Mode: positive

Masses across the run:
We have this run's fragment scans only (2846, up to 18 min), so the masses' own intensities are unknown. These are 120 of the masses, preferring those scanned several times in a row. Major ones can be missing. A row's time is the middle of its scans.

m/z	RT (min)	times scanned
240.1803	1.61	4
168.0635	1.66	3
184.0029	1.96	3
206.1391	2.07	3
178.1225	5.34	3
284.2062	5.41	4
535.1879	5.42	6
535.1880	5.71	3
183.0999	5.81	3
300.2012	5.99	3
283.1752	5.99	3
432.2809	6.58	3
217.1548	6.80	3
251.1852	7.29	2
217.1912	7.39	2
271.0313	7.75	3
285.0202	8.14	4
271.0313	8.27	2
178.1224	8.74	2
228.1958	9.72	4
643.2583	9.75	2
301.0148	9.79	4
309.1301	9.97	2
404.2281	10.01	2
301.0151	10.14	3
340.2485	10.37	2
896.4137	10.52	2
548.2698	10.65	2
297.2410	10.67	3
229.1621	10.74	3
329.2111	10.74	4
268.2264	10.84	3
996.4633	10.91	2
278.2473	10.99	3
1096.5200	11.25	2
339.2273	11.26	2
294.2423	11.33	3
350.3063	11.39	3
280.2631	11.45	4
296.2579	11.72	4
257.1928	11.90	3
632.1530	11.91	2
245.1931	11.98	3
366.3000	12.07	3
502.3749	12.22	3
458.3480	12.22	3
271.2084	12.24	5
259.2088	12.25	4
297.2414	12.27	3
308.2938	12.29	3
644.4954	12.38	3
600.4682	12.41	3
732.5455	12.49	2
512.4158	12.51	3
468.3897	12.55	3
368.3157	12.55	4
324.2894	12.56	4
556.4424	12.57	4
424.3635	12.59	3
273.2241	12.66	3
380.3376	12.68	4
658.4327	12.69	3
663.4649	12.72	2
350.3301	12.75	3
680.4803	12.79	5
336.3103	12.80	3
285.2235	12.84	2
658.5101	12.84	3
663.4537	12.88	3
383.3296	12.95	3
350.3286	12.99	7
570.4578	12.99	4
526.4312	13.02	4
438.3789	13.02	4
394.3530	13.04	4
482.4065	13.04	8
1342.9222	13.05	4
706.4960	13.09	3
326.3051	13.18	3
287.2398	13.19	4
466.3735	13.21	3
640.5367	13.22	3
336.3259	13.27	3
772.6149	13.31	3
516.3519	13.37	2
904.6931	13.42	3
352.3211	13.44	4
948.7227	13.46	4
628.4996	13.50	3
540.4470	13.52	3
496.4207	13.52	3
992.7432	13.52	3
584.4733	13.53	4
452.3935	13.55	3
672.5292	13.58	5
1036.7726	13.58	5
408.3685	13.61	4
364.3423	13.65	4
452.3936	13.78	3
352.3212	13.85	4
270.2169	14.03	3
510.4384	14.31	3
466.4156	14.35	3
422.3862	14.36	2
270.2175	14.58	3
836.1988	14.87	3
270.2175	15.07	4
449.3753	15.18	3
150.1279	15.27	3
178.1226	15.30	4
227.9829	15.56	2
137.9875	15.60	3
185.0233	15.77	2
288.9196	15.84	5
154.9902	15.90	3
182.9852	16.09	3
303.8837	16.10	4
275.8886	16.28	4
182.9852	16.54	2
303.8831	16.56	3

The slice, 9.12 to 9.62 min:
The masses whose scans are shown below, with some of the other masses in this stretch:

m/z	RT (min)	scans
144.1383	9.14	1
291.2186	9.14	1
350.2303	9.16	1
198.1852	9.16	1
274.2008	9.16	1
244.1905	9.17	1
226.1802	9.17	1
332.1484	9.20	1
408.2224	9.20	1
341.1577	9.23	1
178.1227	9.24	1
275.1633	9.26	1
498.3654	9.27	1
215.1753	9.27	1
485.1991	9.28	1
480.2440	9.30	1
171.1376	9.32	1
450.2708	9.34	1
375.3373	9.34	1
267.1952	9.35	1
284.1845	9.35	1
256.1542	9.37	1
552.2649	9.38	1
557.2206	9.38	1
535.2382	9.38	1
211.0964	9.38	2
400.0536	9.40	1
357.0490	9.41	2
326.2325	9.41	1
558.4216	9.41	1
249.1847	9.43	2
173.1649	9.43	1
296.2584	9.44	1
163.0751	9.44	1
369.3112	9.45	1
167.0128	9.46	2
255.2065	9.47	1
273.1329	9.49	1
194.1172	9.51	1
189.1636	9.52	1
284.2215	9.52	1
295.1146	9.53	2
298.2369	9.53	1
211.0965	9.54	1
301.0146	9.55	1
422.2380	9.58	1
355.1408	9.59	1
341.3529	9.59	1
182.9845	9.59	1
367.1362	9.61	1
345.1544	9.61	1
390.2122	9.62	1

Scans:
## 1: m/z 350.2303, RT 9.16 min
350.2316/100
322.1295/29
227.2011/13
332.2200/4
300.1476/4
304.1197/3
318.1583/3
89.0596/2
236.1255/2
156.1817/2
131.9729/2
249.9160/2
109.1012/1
Tentative composition C18H33NNaO4+. This ion alone may not settle the call.

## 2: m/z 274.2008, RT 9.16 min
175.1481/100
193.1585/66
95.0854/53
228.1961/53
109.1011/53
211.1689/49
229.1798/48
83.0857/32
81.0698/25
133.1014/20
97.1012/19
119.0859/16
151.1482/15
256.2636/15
Composition C14H28NO4+; not identified further.
Assigned peaks:
  81.0698: C6H9+
  83.0857: C6H11+
  95.0854: C7H11+
  97.1012: C7H13+
  109.1011: C8H13+
  119.0859: C9H11+
  133.1014: C10H13+
  151.1482: C11H19+
  175.1481: C13H19+
  193.1585: C13H21O+
  211.1689: C13H23O2+ loss of CH5NO2
  228.1961: C13H26NO2+ loss of CH2O2
  229.1798: C13H25O3+ loss of CH3NO

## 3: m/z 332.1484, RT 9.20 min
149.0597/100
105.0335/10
Composition C18H22NO5+; not identified further.
Ranked candidates for C18H18O5 [M+NH4]+:
  0.13 Diethylene glycol dibenzoate, O=C(OCCOCCOC(=O)c1ccccc1)c1ccccc1
  0.87 something else
Assigned peaks:
  105.0335: C7H5O+
  149.0597: C9H9O2+

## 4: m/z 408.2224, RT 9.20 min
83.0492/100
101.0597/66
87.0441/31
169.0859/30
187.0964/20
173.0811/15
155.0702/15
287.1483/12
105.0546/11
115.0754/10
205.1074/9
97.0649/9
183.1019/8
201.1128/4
C18H34NO9+; most likely C18H30O9 as [M+NH4]+. No structure assigned. Class: Carboxylic acids and derivatives.
Assigned peaks:
  83.0492: C5H7O+
  87.0441: C4H7O2+
  97.0649: C6H9O+
  101.0597: C5H9O2+
  105.0546: C4H9O3+
  115.0754: C6H11O2+
  155.0702: C8H11O3+
  169.0859: C9H13O3+
  173.0811: C8H13O4+
  183.1019: C10H15O3+
  187.0964: C9H15O4+
  201.1128: C10H17O4+
  205.1074: C9H17O5+
  287.1483: C14H23O6+

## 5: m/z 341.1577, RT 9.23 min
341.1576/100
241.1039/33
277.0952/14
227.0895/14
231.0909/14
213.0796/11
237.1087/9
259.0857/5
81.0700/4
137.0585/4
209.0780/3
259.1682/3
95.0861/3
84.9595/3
Fragments with one fitting formula: 95.0861 C7H11+, 81.0700 C6H9+.

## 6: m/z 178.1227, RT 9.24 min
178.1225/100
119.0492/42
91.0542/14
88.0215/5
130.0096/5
Composition C11H16NO+; not identified further.
Ranked candidates for C11H16NO [M]+:
  0.31 trimethyl(phenacyl)azanium, C[N+](C)(C)CC(=O)c1ccccc1
  0.69 something else
Assigned peaks:
  91.0542: C7H7+ loss of C4H9NO
  119.0492: C8H7O+ loss of C3H9N
  178.1225: C11H16NO+ precursor

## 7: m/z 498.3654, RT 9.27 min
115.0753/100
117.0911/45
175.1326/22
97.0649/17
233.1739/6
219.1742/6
C24H52NO9+; most likely C24H48O9 as [M+NH4]+. No structure assigned.
Assigned peaks:
  97.0649: C6H9O+
  115.0753: C6H11O2+
  117.0911: C6H13O2+
  175.1326: C9H19O3+
  219.1742: C15H23O+
  233.1739: C12H25O4+

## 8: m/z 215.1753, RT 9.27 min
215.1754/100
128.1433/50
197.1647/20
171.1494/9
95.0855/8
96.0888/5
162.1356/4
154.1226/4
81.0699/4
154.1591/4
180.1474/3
C11H23N2O2+; most likely C11H22N2O2 as [M+H]+. No structure assigned.
Assigned peaks:
  81.0699: C6H9+
  95.0855: C7H11+
  128.1433: C8H18N+ loss of C3H5NO2
  154.1226: C9H16NO+ loss of C2H7NO
  154.1591: C10H20N+ loss of CH3NO2
  171.1494: C9H19N2O+ loss of C2H4O
  197.1647: C11H21N2O+ loss of H2O
  215.1754: C11H23N2O2+ precursor

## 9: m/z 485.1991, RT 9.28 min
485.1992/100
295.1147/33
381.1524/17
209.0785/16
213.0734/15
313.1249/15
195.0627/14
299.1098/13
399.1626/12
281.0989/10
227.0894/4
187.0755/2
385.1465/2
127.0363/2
C21H34NaO11+; most likely C21H34O11 as [M+Na]+. No structure assigned. Class: Carboxylic acids and derivatives.
Ranked candidates for C21H34O11 [M+Na]+:
  0.20 COC(=O)CC(C)OC(=O)CC(C)OC(=O)CC(C)OC(=O)CC(C)OC(=O)CC(C)O (in silico)
  0.80 something else
Assigned peaks:
  127.0363: C4H8NaO3+
  187.0755: C12H11O2+
  195.0627: C8H12NaO4+
  209.0785: C9H14NaO4+
  213.0734: C8H14NaO5+
  227.0894: C9H16NaO5+
  281.0989: C12H18NaO6+
  295.1147: C13H20NaO6+
  299.1098: C12H20NaO7+
  313.1249: C13H22NaO7+
  385.1465: C16H26NaO9+
  399.1626: C17H28NaO9+ loss of C4H6O2
  485.1992: C21H34NaO11+ precursor

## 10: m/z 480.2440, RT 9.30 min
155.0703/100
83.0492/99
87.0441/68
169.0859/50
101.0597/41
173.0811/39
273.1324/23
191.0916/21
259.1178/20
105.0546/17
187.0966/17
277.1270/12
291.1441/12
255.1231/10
Elutes with scan 9, and together they fit one molecule, C21H34O11, as [M+Na]+ there and [M+NH4]+ here. So this ion is probably C21H38NO11+.
Assigned peaks:
  83.0492: C5H7O+
  87.0441: C4H7O2+
  101.0597: C5H9O2+
  105.0546: C4H9O3+
  155.0703: C8H11O3+
  169.0859: C9H13O3+
  173.0811: C8H13O4+
  187.0966: C9H15O4+
  191.0916: C8H15O5+
  255.1231: C13H19O5+
  259.1178: C12H19O6+
  273.1324: C13H21O6+
  277.1270: C12H21O7+
  291.1441: C13H23O7+

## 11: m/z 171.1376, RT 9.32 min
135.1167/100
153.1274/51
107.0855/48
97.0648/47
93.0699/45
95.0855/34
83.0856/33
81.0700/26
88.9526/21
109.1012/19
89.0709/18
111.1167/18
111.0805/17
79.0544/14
C10H19O2+; most likely C10H18O2 as [M+H]+. No structure assigned.
Ranked candidates for C10H18O2 [M+H]+:
  0.21 3-propan-2-ylheptane-2,6-dione, CC(=O)CCC(C(C)=O)C(C)C
  0.08 delta-Decalactone, CCCCCC1CCCC(=O)O1
  0.04 decane-2,9-dione, CC(=O)CCCCCCC(C)=O
  0.67 something else
Assigned peaks:
  79.0544: C6H7+
  81.0700: C6H9+ loss of C4H10O2
  83.0856: C6H11+ loss of C4H8O2
  93.0699: C7H9+
  95.0855: C7H11+ loss of C3H8O2
  97.0648: C6H9O+ loss of C4H10O
  107.0855: C8H11+
  109.1012: C8H13+ loss of C2H6O2
  111.0805: C7H11O+ loss of C3H8O
  111.1167: C8H15+ loss of C2H4O2
  135.1167: C10H15+ loss of 2 H2O
  153.1274: C10H17O+ loss of H2O

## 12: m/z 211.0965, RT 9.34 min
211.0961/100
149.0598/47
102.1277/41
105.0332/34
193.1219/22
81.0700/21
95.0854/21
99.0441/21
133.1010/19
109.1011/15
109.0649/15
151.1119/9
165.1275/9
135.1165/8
[M+H]+ of C11H14O4; best candidate, uncertain: 2-(2-Hydroxyethoxy)ethyl benzoate, O=C(OCCOCCO)c1ccccc1. Class: Benzene and substituted derivatives.
Ranked candidates for C11H14O4 [M+H]+:
  0.53 2-(2-Hydroxyethoxy)ethyl benzoate, O=C(OCCOCCO)c1ccccc1
  0.47 something else
Assigned peaks:
  81.0700: C6H9+
  95.0854: C7H11+
  99.0441: C5H7O2+
  105.0332: C7H5O+
  109.0649: C7H9O+
  109.1011: C8H13+
  133.1010: C10H13+ loss of CH2O4
  149.0598: C9H9O2+ loss of C2H6O2
  211.0961: C11H15O4+ precursor

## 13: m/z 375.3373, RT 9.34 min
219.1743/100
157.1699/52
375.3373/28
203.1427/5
C24H43N2O+; most likely C24H42N2O as [M+H]+. No structure assigned. Class: Benzene and substituted derivatives.
Ranked candidates for C24H42N2O [M+H]+:
  0.12 CC1(C)CC(NCc2cc(C(C)(C)C)c(O)c(C(C)(C)C)c2)CC(C)(C)N1
  0.04 CN(C)C1CCCCC1N(C)Cc1cc(C(C)(C)C)cc(C(C)(C)C)c1O
  0.03 CC(C)(C)c1cc(CN2C(C)(C)CC(N)CC2(C)C)cc(C(C)(C)C)c1O (in silico)
  0.81 something else
Assigned peaks:
  157.1699: C9H21N2+
  203.1427: C14H19O+
  219.1743: C15H23O+
  375.3373: C24H43N2O+ precursor

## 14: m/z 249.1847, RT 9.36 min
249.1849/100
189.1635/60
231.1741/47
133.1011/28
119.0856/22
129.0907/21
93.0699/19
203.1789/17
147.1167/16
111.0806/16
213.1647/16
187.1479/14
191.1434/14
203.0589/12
Composition C16H25O2+; not identified further.
Assigned peaks:
  93.0699: C7H9+
  111.0806: C7H11O+
  119.0856: C9H11+
  129.0907: C7H13O2+
  133.1011: C10H13+
  147.1167: C11H15+
  187.1479: C14H19+ loss of C2H6O2
  189.1635: C14H21+ loss of C2H4O2
  191.1434: C13H19O+ loss of C3H6O
  203.1789: C15H23+ loss of CH2O2
  213.1647: C16H21+ loss of 2 H2O
  231.1741: C16H23O+ loss of H2O
  249.1849: C16H25O2+ precursor

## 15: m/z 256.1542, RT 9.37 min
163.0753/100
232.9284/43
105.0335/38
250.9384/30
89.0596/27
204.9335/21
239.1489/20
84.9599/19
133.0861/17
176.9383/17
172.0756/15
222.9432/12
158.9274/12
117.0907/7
C13H22NO4+; most likely C13H18O4 as [M+NH4]+. No structure assigned. Class: Benzene and substituted derivatives.
Ranked candidates for C13H18O4 [M+NH4]+:
  0.04 1-(2-hydroxypropoxy)propan-2-yl benzoate, CC(O)COCC(C)OC(=O)c1ccccc1
  0.04 2-(2-hydroxypropoxy)propyl benzoate, CC(O)COC(C)COC(=O)c1ccccc1
  0.04 1-(1-hydroxypropan-2-yloxy)propan-2-yl benzoate, CC(CO)OCC(C)OC(=O)c1ccccc1
  0.88 something else
Assigned peaks:
  89.0596: C4H9O2+
  105.0335: C7H5O+
  117.0907: C6H13O2+
  133.0861: C6H13O3+
  163.0753: C10H11O2+
  172.0756: C11H10NO+

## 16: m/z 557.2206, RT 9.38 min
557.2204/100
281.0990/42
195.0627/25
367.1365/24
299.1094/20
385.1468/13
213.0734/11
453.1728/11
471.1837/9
[M+Na]+ of C24H38O13, probably CC(O)CC(=O)OC(C)CC(=O)OC(C)CC(=O)OC(C)CC(=O)OC(C)CC(=O)OC(C)CC(=O)O. Class: Carboxylic acids and derivatives.
Ranked candidates for C24H38O13 [M+Na]+:
  0.79 CC(O)CC(=O)OC(C)CC(=O)OC(C)CC(=O)OC(C)CC(=O)OC(C)CC(=O)OC(C)CC(=O)O
  0.21 something else
Assigned peaks:
  195.0627: C8H12NaO4+
  213.0734: C8H14NaO5+
  281.0990: C12H18NaO6+
  299.1094: C12H20NaO7+
  367.1365: C16H24NaO8+
  385.1468: C16H26NaO9+
  453.1728: C20H30NaO10+
  557.2204: C24H38NaO13+ precursor

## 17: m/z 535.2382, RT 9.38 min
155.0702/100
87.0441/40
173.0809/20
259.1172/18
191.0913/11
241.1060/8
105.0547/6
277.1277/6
Appears at about the same time as scan 16, and together they fit one molecule, C24H38O13, as [M+Na]+ there and [M+H]+ here. So this ion is probably C24H39O13+.
Assigned peaks:
  87.0441: C4H7O2+
  105.0547: C4H9O3+
  155.0702: C8H11O3+
  173.0809: C8H13O4+
  191.0913: C8H15O5+
  241.1060: C12H17O5+
  259.1172: C12H19O6+
  277.1277: C12H21O7+

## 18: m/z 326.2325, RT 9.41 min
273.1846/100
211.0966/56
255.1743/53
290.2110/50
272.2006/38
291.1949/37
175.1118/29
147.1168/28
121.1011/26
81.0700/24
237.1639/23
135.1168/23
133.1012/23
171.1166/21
Composition C18H32NO4+; not identified further.
Assigned peaks:
  81.0700: C6H9+
  121.1011: C9H13+
  133.1012: C10H13+
  135.1168: C10H15+
  147.1168: C11H15+
  171.1166: C13H15+
  175.1118: C12H15O+
  211.0966: C11H15O4+
  237.1639: C18H21+
  255.1743: C18H23O+
  272.2006: C18H26NO+ loss of 3 H2O
  273.1846: C18H25O2+ loss of 2 H2O + NH3
  290.2110: C18H28NO2+ loss of 2 H2O
  291.1949: C18H27O3+ loss of H2O + NH3

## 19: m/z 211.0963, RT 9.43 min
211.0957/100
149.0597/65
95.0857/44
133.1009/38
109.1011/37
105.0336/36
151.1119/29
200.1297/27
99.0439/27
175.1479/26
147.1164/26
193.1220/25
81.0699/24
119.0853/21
C11H15O4+; most likely C11H14O4 as [M+H]+. No structure assigned. Class: Benzene and substituted derivatives.
Assigned peaks:
  81.0699: C6H9+
  95.0857: C7H11+
  99.0439: C5H7O2+
  105.0336: C7H5O+
  109.1011: C8H13+
  119.0853: C9H11+ loss of C2H4O4
  133.1009: C10H13+ loss of CH2O4
  149.0597: C9H9O2+ loss of C2H6O2
  211.0957: C11H15O4+ precursor

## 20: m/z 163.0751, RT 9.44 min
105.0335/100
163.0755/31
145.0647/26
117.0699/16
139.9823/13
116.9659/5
Composition C10H11O2+; not identified further.
Assigned peaks:
  105.0335: C7H5O+ loss of C3H6O
  117.0699: C9H9+ loss of CH2O2
  145.0647: C10H9O+ loss of H2O
  163.0755: C10H11O2+ precursor

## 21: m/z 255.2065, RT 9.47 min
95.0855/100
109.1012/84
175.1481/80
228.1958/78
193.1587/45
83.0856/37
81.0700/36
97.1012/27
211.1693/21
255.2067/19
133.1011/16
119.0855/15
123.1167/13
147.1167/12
Composition C14H27N2O2+; not identified further.
Assigned peaks:
  81.0700: C6H9+
  83.0856: C6H11+
  95.0855: C7H11+
  97.1012: C7H13+
  109.1012: C8H13+
  119.0855: C9H11+
  123.1167: C9H15+
  133.1011: C10H13+
  147.1167: C11H15+
  175.1481: C13H19+
  193.1587: C13H21O+ loss of CH6N2O
  211.1693: C13H23O2+ loss of CH4N2
  228.1958: C13H26NO2+ loss of HCN
  255.2067: C14H27N2O2+ precursor

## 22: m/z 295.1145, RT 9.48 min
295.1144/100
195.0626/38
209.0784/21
C13H20NaO6+; most likely C13H20O6 as [M+Na]+. No structure assigned.
Ranked candidates for C13H20O6 [M+Na]+:
  0.17 CCC1CC(=O)OC(C)CC(=O)OC(C)CC(=O)O1
  0.11 CC1CCC(=O)OC(C)CC(=O)OC(C)CC(=O)O1 (in silico)
  0.72 something else
Assigned peaks:
  195.0626: C8H12NaO4+
  209.0784: C9H14NaO4+ loss of C4H6O2
  295.1144: C13H20NaO6+ precursor

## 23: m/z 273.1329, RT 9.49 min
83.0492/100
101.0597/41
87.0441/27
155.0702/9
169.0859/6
Appears at about the same time as scan 22, and the two masses fit one molecule, C13H20O6, as [M+Na]+ there and [M+H]+ here. The ion is then C13H21O6+.
Ranked candidates for C13H20O6 [M+H]+:
  0.16 CC1CCC(=O)OC(C)CC(=O)OC(C)CC(=O)O1 (in silico)
  0.08 CCC1CC(=O)OC(C)CC(=O)OC(C)CC(=O)O1
  0.76 something else
Assigned peaks:
  83.0492: C5H7O+
  87.0441: C4H7O2+
  101.0597: C5H9O2+
  155.0702: C8H11O3+
  169.0859: C9H13O3+

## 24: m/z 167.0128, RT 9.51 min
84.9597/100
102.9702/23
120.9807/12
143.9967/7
Reads as inorganic or metal-containing ion.

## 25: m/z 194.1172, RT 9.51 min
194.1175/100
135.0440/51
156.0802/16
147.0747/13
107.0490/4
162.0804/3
Composition C11H16NO2+; not identified further.
Assigned peaks:
  107.0490: C7H7O+ loss of C4H9NO
  135.0440: C8H7O2+ loss of C3H9N
  194.1175: C11H16NO2+ precursor

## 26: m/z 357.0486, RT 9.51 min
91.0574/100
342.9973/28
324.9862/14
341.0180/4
Candidate ion formulas, none certain: C15H18ClN2O2S2+ 0.26.

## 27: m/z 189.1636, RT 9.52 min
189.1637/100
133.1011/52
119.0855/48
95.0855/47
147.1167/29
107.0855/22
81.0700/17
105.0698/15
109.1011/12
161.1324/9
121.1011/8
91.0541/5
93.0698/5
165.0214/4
Composition C14H21+; not identified further.
Assigned peaks:
  81.0700: C6H9+
  91.0541: C7H7+ loss of C7H14
  93.0698: C7H9+ loss of C7H12
  95.0855: C7H11+ loss of C7H10
  105.0698: C8H9+ loss of C6H12
  107.0855: C8H11+ loss of C6H10
  109.1011: C8H13+ loss of C6H8
  119.0855: C9H11+ loss of C5H10
  121.1011: C9H13+ loss of C5H8
  133.1011: C10H13+ loss of C4H8
  147.1167: C11H15+ loss of C3H6
  161.1324: C12H17+ loss of C2H4
  189.1637: C14H21+ precursor

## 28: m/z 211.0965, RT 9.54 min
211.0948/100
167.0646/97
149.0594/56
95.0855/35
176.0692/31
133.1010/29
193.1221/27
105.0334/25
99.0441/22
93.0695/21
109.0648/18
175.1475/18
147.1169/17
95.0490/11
Fragments with one fitting formula: 133.1010 C10H13+, 109.0648 C7H9O+, 99.0441 C5H7O2+, 95.0855 C7H11+, 95.0490 C6H7O+, 93.0695 C7H9+.

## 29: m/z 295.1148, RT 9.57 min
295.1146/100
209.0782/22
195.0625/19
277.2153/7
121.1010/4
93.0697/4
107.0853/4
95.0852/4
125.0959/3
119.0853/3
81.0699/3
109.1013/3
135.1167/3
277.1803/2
Tentative composition C13H20NaO6+.
Assigned peaks:
  81.0699: C6H9+
  93.0697: C7H9+
  95.0852: C7H11+
  107.0853: C8H11+
  109.1013: C8H13+
  119.0853: C9H11+
  121.1010: C9H13+
  125.0959: C8H13O+
  135.1167: C10H15+
  195.0625: C8H12NaO4+
  209.0782: C9H14NaO4+ loss of C4H6O2
  295.1146: C13H20NaO6+ precursor

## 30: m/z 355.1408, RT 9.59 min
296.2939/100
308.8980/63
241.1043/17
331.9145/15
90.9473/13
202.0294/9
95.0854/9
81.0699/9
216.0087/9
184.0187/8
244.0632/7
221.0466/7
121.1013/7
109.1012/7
Fragments with one fitting formula: 121.1013 C9H13+, 109.1012 C8H13+, 95.0854 C7H11+, 81.0699 C6H9+.

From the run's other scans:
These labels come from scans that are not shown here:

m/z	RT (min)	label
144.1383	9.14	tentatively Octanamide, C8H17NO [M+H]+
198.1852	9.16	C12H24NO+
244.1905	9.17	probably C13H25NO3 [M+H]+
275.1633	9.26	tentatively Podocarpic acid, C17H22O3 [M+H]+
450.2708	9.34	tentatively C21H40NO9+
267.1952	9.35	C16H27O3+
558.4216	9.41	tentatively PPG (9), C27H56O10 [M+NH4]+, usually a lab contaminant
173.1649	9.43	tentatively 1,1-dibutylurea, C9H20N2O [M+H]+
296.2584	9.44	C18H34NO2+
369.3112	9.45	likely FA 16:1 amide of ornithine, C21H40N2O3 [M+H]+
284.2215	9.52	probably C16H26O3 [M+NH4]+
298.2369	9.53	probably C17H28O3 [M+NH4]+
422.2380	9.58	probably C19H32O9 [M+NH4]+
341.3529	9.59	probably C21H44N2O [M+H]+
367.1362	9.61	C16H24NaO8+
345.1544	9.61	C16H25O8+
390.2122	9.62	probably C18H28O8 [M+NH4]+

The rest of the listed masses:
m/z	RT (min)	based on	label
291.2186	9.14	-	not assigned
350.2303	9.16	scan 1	tentatively C18H33NNaO4+
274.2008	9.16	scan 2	C14H28NO4+
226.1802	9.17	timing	probably [M+H-H2O]+ of the molecule that gives 244.1905 (C13H25NO3)
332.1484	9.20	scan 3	C18H22NO5+
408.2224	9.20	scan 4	probably C18H30O9 [M+NH4]+
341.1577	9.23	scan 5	not assigned
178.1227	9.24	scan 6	C11H16NO+
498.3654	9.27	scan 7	probably C24H48O9 [M+NH4]+
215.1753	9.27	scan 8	probably C11H22N2O2 [M+H]+
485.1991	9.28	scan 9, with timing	probably [M+Na]+ of the molecule that gives 480.2440 (C21H34O11)
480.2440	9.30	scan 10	probably C21H34O11 [M+NH4]+
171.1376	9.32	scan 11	probably C10H18O2 [M+H]+
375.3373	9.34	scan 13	probably C24H42N2O [M+H]+
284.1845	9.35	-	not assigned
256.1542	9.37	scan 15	probably C13H18O4 [M+NH4]+
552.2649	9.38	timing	probably [M+NH4]+ of the molecule that gives 557.2206 (C24H38O13), usually a lab contaminant
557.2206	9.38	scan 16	likely CC(O)CC(=O)OC(C)CC(=O)OC(C)CC(=O)OC(C)CC(=O)OC(C)CC(=O)OC(C)CC(=O)O, C24H38O13 [M+Na]+, usually a lab contaminant
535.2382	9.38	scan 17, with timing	probably [M+H]+ of the molecule that gives 557.2206 (C24H38O13), usually a lab contaminant
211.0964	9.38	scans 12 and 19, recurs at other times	tentatively 2-(2-Hydroxyethoxy)ethyl benzoate, C11H14O4 [M+H]+, usually a lab contaminant (perhaps background, or a peak's tail)
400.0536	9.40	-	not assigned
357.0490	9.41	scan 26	not assigned
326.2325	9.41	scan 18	C18H32NO4+
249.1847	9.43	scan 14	C16H25O2+
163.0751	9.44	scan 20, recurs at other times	C10H11O2+ (perhaps background, or a peak's tail)
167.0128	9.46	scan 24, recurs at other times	probably an inorganic or metal-containing ion (perhaps background, or a peak's tail)
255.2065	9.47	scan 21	C14H27N2O2+
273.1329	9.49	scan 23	probably C13H20O6 [M+H]+
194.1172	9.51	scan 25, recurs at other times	C11H16NO2+ (perhaps background, or a peak's tail)
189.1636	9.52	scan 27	C14H21+
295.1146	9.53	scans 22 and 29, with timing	probably [M+Na]+ of the molecule that gives 273.1329 (C13H20O6)
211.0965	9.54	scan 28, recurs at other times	not assigned (perhaps background, or a peak's tail)
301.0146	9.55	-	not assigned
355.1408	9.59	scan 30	not assigned
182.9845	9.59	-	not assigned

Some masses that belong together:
- At 9.17 min, 2 masses probably come from one molecule, C13H25NO3: 244.1905 [M+H]+ and 226.1802 [M+H-H2O]+.
- At 9.30 min, 2 masses probably come from one molecule, C21H34O11: 480.2440 [M+NH4]+ and 485.1991 [M+Na]+.
- At 9.38 min, 3 masses probably come from one molecule, likely CC(O)CC(=O)OC(C)CC(=O)OC(C)CC(=O)OC(C)CC(=O)OC(C)CC(=O)OC(C)CC(=O)O (C24H38O13), usually a lab contaminant: 557.2206 [M+Na]+, 535.2382 [M+H]+ and 552.2649 [M+NH4]+.
- At 9.49 min, 2 masses probably come from one molecule, C13H20O6: 273.1329 [M+H]+ and 295.1146 [M+Na]+.